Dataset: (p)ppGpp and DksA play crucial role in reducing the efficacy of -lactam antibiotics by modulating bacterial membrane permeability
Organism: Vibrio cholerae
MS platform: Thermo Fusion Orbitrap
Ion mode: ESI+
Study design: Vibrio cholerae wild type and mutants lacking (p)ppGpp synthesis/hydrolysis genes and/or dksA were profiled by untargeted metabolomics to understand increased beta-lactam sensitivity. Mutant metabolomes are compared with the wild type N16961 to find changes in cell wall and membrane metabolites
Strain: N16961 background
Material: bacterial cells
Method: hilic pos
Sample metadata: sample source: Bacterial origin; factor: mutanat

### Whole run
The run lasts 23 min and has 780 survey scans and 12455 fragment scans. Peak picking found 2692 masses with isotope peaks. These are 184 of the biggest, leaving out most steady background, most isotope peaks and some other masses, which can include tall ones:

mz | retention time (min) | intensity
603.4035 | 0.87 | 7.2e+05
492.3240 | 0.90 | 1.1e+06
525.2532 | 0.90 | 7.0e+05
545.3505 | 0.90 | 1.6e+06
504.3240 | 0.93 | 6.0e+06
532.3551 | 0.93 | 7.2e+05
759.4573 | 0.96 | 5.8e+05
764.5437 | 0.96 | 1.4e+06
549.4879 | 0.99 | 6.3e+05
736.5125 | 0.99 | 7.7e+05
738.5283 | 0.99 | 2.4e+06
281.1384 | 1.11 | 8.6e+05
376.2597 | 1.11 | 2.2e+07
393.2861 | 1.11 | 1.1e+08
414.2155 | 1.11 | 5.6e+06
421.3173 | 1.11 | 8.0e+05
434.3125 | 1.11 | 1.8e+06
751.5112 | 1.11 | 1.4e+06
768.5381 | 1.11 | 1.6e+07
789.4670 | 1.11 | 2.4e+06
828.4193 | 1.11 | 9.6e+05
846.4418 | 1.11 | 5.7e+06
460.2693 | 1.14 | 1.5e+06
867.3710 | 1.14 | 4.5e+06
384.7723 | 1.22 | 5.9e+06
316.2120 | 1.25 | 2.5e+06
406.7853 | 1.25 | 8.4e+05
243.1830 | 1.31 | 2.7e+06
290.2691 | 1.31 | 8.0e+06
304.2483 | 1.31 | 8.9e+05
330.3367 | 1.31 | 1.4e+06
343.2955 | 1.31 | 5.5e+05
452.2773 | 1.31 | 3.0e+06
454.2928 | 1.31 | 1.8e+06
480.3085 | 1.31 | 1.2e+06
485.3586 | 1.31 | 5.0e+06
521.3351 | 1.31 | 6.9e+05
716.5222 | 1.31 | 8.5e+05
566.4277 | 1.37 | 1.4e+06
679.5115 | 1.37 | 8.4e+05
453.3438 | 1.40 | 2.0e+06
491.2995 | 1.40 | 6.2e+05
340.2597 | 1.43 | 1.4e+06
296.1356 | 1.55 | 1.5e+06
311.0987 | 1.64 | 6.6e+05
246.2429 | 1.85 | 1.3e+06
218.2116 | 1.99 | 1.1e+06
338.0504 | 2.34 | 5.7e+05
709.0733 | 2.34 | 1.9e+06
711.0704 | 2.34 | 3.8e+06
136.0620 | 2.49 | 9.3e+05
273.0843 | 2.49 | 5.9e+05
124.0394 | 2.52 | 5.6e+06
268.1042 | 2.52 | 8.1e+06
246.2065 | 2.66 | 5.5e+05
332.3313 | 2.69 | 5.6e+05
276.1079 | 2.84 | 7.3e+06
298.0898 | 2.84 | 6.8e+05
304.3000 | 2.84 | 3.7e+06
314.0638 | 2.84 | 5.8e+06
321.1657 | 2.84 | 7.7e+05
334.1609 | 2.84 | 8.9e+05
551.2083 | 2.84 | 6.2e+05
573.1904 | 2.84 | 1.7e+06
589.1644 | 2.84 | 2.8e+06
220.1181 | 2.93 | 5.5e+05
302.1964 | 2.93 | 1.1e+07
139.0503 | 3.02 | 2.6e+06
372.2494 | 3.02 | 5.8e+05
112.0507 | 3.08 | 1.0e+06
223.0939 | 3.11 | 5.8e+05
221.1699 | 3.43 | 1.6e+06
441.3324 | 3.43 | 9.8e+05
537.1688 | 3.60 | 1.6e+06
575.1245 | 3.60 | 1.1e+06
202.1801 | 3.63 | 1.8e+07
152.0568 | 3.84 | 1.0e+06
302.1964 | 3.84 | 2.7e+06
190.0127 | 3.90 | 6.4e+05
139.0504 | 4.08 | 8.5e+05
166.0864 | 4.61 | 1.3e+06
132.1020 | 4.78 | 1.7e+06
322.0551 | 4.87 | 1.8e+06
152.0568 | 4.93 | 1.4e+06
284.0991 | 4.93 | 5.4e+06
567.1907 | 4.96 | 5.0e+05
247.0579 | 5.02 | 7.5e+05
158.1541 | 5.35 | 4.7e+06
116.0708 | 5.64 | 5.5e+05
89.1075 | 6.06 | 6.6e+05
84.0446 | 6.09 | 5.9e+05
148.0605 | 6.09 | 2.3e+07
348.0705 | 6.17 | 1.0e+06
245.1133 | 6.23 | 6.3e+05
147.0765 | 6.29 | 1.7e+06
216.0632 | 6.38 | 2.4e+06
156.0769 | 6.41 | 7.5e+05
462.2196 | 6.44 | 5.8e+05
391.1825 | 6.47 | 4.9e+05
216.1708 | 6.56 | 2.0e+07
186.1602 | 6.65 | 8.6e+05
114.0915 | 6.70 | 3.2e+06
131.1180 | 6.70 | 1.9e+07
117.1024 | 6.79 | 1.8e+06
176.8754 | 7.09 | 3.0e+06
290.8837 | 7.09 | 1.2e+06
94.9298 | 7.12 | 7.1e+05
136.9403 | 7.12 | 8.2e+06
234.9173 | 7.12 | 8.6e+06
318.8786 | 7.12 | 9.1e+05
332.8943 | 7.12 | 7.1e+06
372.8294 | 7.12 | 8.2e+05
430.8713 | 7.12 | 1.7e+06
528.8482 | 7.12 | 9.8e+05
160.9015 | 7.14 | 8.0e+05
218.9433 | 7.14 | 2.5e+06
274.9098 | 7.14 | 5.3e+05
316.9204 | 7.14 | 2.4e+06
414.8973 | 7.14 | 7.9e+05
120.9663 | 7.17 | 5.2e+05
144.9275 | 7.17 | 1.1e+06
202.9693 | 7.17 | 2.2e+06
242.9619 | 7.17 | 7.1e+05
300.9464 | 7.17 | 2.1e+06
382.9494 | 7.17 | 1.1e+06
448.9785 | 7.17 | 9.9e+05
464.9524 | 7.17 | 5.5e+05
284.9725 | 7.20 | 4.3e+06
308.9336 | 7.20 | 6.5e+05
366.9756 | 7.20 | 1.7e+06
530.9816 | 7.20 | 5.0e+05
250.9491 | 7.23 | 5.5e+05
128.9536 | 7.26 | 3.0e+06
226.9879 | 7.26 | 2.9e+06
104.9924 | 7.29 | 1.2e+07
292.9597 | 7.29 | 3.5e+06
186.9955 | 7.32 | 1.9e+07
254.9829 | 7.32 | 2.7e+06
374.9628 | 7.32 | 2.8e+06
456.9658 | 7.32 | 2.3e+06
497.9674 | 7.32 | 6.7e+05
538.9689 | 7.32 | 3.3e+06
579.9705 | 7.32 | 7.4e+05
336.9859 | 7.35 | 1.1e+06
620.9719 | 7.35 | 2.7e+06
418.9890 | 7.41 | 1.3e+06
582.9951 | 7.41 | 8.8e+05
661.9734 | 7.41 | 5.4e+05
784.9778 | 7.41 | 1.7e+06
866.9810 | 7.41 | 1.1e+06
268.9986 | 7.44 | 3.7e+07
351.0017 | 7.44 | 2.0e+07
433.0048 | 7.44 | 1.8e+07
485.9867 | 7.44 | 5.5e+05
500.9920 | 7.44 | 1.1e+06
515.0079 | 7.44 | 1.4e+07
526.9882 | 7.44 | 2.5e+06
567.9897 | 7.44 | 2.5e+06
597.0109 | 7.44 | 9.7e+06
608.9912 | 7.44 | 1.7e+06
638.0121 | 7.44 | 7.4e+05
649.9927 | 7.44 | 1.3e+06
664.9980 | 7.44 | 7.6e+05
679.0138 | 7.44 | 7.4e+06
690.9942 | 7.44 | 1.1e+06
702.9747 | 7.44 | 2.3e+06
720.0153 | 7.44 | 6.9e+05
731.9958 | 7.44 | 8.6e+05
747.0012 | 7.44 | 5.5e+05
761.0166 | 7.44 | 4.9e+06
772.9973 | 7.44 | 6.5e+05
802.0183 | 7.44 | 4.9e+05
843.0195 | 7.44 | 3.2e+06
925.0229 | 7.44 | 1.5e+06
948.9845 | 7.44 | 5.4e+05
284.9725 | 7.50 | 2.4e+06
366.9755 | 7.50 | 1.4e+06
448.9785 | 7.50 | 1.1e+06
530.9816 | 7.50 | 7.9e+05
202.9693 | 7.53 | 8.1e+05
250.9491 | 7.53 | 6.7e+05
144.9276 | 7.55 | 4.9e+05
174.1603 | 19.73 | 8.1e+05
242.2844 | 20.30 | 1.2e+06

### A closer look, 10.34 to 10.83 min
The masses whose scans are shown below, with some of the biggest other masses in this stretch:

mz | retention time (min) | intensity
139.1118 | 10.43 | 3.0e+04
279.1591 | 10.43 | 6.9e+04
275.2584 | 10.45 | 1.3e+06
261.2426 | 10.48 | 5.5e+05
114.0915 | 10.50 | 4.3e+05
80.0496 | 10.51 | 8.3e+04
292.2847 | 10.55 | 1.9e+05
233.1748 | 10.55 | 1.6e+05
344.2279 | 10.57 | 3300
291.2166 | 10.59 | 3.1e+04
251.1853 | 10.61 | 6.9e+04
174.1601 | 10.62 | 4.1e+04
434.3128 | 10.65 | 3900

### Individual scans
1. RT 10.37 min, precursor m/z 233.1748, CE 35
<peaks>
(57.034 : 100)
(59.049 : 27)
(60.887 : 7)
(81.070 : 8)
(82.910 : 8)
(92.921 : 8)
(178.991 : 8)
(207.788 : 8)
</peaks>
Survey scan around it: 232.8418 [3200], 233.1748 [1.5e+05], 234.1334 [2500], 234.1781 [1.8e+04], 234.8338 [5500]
Ion formula C12H25O4+; adduct and structure open.
Annotated peaks:
57.034 C3H5O+
59.049 C3H7O+
81.070 C6H9+
Possible structures (probability):
5% C=CCOCC(C)OCC(C)OCC(C)O as [M+H]+
5% Tetrapropylene glycol, CC(O)COC(C)COC(C)COC(C)CO as [M+H-H2O]+
90% none of these

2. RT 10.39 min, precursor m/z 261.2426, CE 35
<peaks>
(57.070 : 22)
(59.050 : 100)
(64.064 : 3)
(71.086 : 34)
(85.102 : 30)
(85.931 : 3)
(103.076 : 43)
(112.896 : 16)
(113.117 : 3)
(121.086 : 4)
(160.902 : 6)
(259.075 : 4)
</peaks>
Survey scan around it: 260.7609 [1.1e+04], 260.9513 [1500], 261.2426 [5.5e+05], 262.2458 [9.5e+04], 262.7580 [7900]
Likely formula C15H32O3 ([M+H]+, ion C15H33O3+). Likely class: Organooxygen compounds.
Annotated peaks:
57.070 C4H9+
59.050 C3H7O+
71.086 C5H11+
85.102 C6H13+
103.076 C5H11O2+
Possible structures for C15H32O3 [M+H]+ (probability):
45% 1-[2-(2-methoxyethoxy)ethoxy]decane, CCCCCCCCCCOCCOCCOC
55% none of these

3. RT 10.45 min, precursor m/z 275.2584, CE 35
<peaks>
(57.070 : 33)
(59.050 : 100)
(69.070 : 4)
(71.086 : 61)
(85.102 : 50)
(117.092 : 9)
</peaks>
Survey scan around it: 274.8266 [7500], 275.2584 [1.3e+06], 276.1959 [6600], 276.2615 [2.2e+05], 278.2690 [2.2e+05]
Likely formula C16H34O3 ([M+H]+, ion C16H35O3+).
Annotated peaks:
57.070 C4H9+
59.050 C3H7O+
69.070 C5H9+
71.086 C5H11+
85.102 C6H13+
117.092 C6H13O2+
Possible structures for C16H34O3 [M+H]+ (probability):
11% 1-(1-decoxypropan-2-yloxy)propan-2-ol, CCCCCCCCCCOCC(C)OCC(C)O
8% CC(C)CCCC(C)CCOCC(C)OCC(C)O (in silico)
81% none of these

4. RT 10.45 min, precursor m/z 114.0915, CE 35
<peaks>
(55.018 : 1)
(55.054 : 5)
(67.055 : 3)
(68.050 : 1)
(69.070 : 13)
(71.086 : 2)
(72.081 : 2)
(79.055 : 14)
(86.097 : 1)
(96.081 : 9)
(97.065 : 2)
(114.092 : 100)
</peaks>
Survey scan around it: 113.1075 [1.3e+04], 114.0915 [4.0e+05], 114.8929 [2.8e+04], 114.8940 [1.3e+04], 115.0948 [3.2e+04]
Ion formula C6H12NO+; adduct and structure open. Possibly formed in the source.
Annotated peaks:
55.018 C3H3O+ loss of C3H9N
55.054 C4H7+ loss of C2H5NO
67.055 C5H7+ loss of CH5NO
68.050 C4H6N+ loss of C2H6O
69.070 C5H9+ loss of CH3NO
71.086 C5H11+ loss of HNCO
72.081 C4H10N+ loss of C2H2O
79.055 C6H7+ loss of H2O + NH3
86.097 C5H12N+ loss of CO
96.081 C6H10N+ loss of H2O
97.065 C6H9O+ loss of NH3
114.092 C6H12NO+ (precursor)

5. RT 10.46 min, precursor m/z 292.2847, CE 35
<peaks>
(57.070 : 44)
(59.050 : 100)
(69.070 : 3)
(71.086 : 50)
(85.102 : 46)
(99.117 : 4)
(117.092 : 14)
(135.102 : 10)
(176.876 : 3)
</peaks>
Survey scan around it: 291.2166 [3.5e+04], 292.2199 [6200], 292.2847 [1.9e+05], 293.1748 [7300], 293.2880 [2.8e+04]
Likely formula C16H34O3 ([M+NH4]+, ion C16H38NO3+).
Annotated peaks:
57.070 C4H9+
59.050 C3H7O+
71.086 C5H11+
85.102 C6H13+
117.092 C6H13O2+
135.102 C6H15O3+

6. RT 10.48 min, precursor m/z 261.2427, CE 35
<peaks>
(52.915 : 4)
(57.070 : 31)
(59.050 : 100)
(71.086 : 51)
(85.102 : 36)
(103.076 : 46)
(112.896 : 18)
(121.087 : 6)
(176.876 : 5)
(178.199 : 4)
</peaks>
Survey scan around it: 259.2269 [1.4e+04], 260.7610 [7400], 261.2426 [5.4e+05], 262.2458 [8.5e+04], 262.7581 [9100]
Likely formula C15H32O3 ([M+H]+, ion C15H33O3+). Likely class: Organooxygen compounds.
Annotated peaks:
57.070 C4H9+
59.050 C3H7O+
71.086 C5H11+
85.102 C6H13+
103.076 C5H11O2+
121.087 C5H13O3+
Possible structures for C15H32O3 [M+H]+ (probability):
45% 1-[2-(2-methoxyethoxy)ethoxy]decane, CCCCCCCCCCOCCOCCOC
55% none of these

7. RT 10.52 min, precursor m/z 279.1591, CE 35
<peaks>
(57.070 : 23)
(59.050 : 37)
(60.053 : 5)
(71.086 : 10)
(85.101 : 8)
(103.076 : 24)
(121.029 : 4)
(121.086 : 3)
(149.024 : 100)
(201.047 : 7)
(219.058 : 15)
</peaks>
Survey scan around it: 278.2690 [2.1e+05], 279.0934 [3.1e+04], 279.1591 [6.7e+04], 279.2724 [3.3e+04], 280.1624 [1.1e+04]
Ion formula C16H23O4+; adduct and structure open. Likely class: Benzene and substituted derivatives.
Annotated peaks:
57.070 C4H9+
59.050 C3H7O+
71.086 C5H11+
85.101 C6H13+
103.076 C5H11O2+
121.029 C7H5O2+
149.024 C8H5O3+

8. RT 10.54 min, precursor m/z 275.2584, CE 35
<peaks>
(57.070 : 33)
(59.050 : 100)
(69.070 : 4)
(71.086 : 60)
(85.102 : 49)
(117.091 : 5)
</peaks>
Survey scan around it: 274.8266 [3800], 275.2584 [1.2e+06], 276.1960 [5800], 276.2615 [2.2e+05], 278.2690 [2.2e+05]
Likely formula C16H34O3 ([M+H]+, ion C16H35O3+).
Annotated peaks:
57.070 C4H9+
59.050 C3H7O+
69.070 C5H9+
71.086 C5H11+
85.102 C6H13+
117.091 C6H13O2+
Possible structures for C16H34O3 [M+H]+ (probability):
11% 1-(1-decoxypropan-2-yloxy)propan-2-ol, CCCCCCCCCCOCC(C)OCC(C)O
8% CC(C)CCCC(C)CCOCC(C)OCC(C)O (in silico)
81% none of these

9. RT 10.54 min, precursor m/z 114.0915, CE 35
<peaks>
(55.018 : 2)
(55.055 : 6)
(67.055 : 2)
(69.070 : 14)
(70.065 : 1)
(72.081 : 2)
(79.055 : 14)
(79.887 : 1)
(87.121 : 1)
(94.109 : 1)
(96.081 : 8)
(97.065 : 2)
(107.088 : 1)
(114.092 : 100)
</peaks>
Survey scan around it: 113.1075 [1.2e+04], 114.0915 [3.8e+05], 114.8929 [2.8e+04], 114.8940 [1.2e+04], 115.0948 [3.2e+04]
Ion formula C6H12NO+; adduct and structure open. Possibly formed in the source.
Annotated peaks:
55.018 C3H3O+ loss of C3H9N
55.055 C4H7+ loss of C2H5NO
67.055 C5H7+ loss of CH5NO
69.070 C5H9+ loss of CH3NO
70.065 C4H8N+ loss of C2H4O
72.081 C4H10N+ loss of C2H2O
79.055 C6H7+ loss of H2O + NH3
96.081 C6H10N+ loss of H2O
97.065 C6H9O+ loss of NH3
114.092 C6H12NO+ (precursor)

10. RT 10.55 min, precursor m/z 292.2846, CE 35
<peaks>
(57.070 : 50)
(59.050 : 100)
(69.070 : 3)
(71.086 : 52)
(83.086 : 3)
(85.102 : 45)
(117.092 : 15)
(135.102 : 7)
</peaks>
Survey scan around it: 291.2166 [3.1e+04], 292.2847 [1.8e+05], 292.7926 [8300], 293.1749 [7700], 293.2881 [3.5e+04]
Likely formula C16H34O3 ([M+NH4]+, ion C16H38NO3+).
Annotated peaks:
57.070 C4H9+
59.050 C3H7O+
71.086 C5H11+
85.102 C6H13+
117.092 C6H13O2+
135.102 C6H15O3+

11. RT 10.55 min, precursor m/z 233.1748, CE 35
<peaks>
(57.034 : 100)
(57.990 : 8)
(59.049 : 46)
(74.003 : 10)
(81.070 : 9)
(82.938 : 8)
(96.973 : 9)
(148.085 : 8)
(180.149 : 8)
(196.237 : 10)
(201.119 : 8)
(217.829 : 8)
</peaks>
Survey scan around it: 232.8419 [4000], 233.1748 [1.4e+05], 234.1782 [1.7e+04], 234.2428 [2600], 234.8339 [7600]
Ion formula C12H25O4+; adduct and structure open.
Annotated peaks:
57.034 C3H5O+
59.049 C3H7O+
81.070 C6H9+

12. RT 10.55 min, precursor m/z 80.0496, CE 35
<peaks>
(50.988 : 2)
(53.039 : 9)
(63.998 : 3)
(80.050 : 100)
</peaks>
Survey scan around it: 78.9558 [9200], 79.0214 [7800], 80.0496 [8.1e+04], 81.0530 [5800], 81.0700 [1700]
Ion formula C5H6N+; adduct and structure open.
Annotated peaks:
53.039 C4H5+ loss of HCN
80.050 C5H6N+ (precursor)

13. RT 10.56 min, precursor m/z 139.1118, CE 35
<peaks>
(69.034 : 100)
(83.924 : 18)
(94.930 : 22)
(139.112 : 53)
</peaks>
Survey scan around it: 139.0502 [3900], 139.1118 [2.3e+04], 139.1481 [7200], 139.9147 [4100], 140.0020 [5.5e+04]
Ion formula C9H15O+; adduct and structure open.
Annotated peaks:
69.034 C4H5O+ loss of C5H10
139.112 C9H15O+ (precursor)
Possible structures for C9H14O [M+H]+ (probability):
34% Isophorone, CC1=CC(=O)CC(C)(C)C1
66% none of these

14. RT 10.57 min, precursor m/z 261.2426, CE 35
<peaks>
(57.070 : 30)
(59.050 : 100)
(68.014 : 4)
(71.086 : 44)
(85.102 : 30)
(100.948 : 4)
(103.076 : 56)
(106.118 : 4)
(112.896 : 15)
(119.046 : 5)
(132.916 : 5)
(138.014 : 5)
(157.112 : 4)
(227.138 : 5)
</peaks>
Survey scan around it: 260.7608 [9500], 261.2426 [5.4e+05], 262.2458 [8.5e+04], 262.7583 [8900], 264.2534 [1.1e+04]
Likely formula C15H32O3 ([M+H]+, ion C15H33O3+). Likely class: Organooxygen compounds.
Annotated peaks:
57.070 C4H9+
59.050 C3H7O+
71.086 C5H11+
85.102 C6H13+
103.076 C5H11O2+
Possible structures for C15H32O3 [M+H]+ (probability):
45% 1-[2-(2-methoxyethoxy)ethoxy]decane, CCCCCCCCCCOCCOCCOC
55% none of these

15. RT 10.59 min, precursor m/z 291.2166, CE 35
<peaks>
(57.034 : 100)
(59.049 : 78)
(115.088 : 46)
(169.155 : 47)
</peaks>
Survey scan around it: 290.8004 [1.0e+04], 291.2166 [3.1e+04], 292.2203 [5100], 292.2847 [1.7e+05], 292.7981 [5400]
Ion formula C15H31O5+; adduct and structure open.
Annotated peaks:
57.034 C3H5O+
59.049 C3H7O+
Possible structures (probability):
7% 2-[2-[2-(2-prop-2-enoxypropoxy)propoxy]propoxy]propan-1-ol, C=CCOC(C)COC(C)COC(C)COC(C)CO as [M+H]+
4% PPG (5), CC(O)COC(C)COC(C)COC(C)COC(C)CO as [M+H-H2O]+
89% none of these

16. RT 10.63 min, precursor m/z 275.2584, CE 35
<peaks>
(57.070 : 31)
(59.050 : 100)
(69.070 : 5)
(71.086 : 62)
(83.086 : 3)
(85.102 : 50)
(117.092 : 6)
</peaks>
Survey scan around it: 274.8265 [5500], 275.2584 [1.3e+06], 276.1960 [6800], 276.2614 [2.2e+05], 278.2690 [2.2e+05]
Likely formula C16H34O3 ([M+H]+, ion C16H35O3+).
Annotated peaks:
57.070 C4H9+
59.050 C3H7O+
69.070 C5H9+
71.086 C5H11+
85.102 C6H13+
117.092 C6H13O2+
Possible structures for C16H34O3 [M+H]+ (probability):
11% 1-(1-decoxypropan-2-yloxy)propan-2-ol, CCCCCCCCCCOCC(C)OCC(C)O
8% CC(C)CCCC(C)CCOCC(C)OCC(C)O (in silico)
81% none of these

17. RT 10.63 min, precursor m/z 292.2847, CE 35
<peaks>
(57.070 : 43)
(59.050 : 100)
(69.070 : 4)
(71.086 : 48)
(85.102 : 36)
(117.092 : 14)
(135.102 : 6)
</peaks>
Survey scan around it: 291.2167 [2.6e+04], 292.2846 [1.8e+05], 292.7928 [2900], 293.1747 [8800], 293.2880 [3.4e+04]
Likely formula C16H34O3 ([M+NH4]+, ion C16H38NO3+).
Annotated peaks:
57.070 C4H9+
59.050 C3H7O+
69.070 C5H9+
71.086 C5H11+
85.102 C6H13+
117.092 C6H13O2+
135.102 C6H15O3+

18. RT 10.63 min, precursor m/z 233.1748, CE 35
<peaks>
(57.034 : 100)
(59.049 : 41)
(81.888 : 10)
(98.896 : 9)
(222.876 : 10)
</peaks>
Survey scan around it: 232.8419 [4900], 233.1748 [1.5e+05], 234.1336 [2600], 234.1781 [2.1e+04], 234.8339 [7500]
Ion formula C12H25O4+; adduct and structure open.
Annotated peaks:
57.034 C3H5O+
59.049 C3H7O+
Possible structures (probability):
8% 3-[3-(3-prop-2-enoxypropoxy)propoxy]propan-1-ol, C=CCOCCCOCCCOCCCO as [M+H]+
7% Tetrapropylene glycol, CC(O)COC(C)COC(C)COC(C)CO as [M+H-H2O]+
4% CC=COC(C)COCC(C)OCC(C)O as [M+H]+ (in silico)
81% none of these

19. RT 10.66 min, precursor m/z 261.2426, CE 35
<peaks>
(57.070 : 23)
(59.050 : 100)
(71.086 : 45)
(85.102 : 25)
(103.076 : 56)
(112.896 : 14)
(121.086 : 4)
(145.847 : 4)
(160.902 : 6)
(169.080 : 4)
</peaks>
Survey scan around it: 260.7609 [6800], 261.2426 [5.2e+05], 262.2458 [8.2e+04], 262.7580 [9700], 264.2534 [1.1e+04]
Likely formula C15H32O3 ([M+H]+, ion C15H33O3+). Likely class: Organooxygen compounds.
Annotated peaks:
57.070 C4H9+
59.050 C3H7O+
71.086 C5H11+
85.102 C6H13+
103.076 C5H11O2+
121.086 C5H13O3+
Possible structures for C15H32O3 [M+H]+ (probability):
45% 1-[2-(2-methoxyethoxy)ethoxy]decane, CCCCCCCCCCOCCOCCOC
55% none of these

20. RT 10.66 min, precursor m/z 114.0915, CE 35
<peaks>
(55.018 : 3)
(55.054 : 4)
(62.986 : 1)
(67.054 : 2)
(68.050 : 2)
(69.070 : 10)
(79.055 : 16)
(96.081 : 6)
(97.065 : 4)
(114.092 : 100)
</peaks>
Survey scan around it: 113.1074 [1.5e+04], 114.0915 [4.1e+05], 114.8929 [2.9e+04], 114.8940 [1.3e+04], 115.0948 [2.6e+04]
Ion formula C6H12NO+; adduct and structure open. Possibly formed in the source.
Annotated peaks:
55.018 C3H3O+ loss of C3H9N
55.054 C4H7+ loss of C2H5NO
67.054 C5H7+ loss of CH5NO
68.050 C4H6N+ loss of C2H6O
69.070 C5H9+ loss of CH3NO
79.055 C6H7+ loss of H2O + NH3
96.081 C6H10N+ loss of H2O
97.065 C6H9O+ loss of NH3
114.092 C6H12NO+ (precursor)

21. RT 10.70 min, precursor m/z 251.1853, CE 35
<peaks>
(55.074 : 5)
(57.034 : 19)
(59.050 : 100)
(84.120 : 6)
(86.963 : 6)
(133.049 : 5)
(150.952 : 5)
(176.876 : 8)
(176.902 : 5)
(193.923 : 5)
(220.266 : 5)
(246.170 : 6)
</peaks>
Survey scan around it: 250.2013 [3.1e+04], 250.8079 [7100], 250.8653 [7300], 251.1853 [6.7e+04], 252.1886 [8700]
Ion formula C12H27O5+; adduct and structure open. This ion alone may not settle the call.
Annotated peaks:
57.034 C3H5O+
59.050 C3H7O+
133.049 C5H9O4+

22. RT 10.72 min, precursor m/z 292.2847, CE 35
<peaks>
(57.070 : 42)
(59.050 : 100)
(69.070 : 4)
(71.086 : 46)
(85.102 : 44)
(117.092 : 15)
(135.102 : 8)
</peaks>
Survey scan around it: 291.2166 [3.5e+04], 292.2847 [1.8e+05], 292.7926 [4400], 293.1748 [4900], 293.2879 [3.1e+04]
Likely formula C16H34O3 ([M+NH4]+, ion C16H38NO3+).
Annotated peaks:
57.070 C4H9+
59.050 C3H7O+
71.086 C5H11+
85.102 C6H13+
117.092 C6H13O2+
135.102 C6H15O3+

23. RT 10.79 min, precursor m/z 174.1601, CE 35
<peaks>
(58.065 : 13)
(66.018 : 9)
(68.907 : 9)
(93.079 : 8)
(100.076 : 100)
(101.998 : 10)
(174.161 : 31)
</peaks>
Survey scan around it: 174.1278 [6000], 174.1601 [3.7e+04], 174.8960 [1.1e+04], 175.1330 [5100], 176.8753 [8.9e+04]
Likely formula C8H19N3O ([M+H]+, ion C8H20N3O+). Likely class: Carboxylic acids and derivatives.
Annotated peaks:
58.065 C3H8N+
100.076 C5H10NO+ loss of C3H10N2
174.161 C8H20N3O+ (precursor)
Possible structures for C8H19N3O [M+H]+ (probability):
15% N-[3-(3-aminopropylamino)propyl]acetamide, CC(=O)NCCCNCCCN
85% none of these

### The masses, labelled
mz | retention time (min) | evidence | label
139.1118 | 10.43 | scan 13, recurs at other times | C9H15O+ (perhaps background, or a peak's tail)
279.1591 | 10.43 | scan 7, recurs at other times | C16H23O4+ (perhaps background, or a peak's tail)
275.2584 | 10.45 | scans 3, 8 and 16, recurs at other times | probably C16H34O3 [M+H]+ (perhaps background, or a peak's tail)
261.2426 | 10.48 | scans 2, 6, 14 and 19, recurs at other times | probably C15H32O3 [M+H]+ (perhaps background, or a peak's tail)
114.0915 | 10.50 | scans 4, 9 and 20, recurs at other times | C6H12NO+ (perhaps background, or a peak's tail)
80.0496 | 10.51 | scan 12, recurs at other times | C5H6N+ (perhaps background, or a peak's tail)
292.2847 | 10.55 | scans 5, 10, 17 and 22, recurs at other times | probably C16H34O3 [M+NH4]+ (perhaps background, or a peak's tail)
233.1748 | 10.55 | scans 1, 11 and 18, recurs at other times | C12H25O4+ (perhaps background, or a peak's tail)
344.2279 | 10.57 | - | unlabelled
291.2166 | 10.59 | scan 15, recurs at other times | C15H31O5+ (perhaps background, or a peak's tail)
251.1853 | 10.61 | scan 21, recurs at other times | probably C12H27O5+ (perhaps background, or a peak's tail)
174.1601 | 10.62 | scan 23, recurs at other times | probably C8H19N3O [M+H]+ (perhaps background, or a peak's tail)
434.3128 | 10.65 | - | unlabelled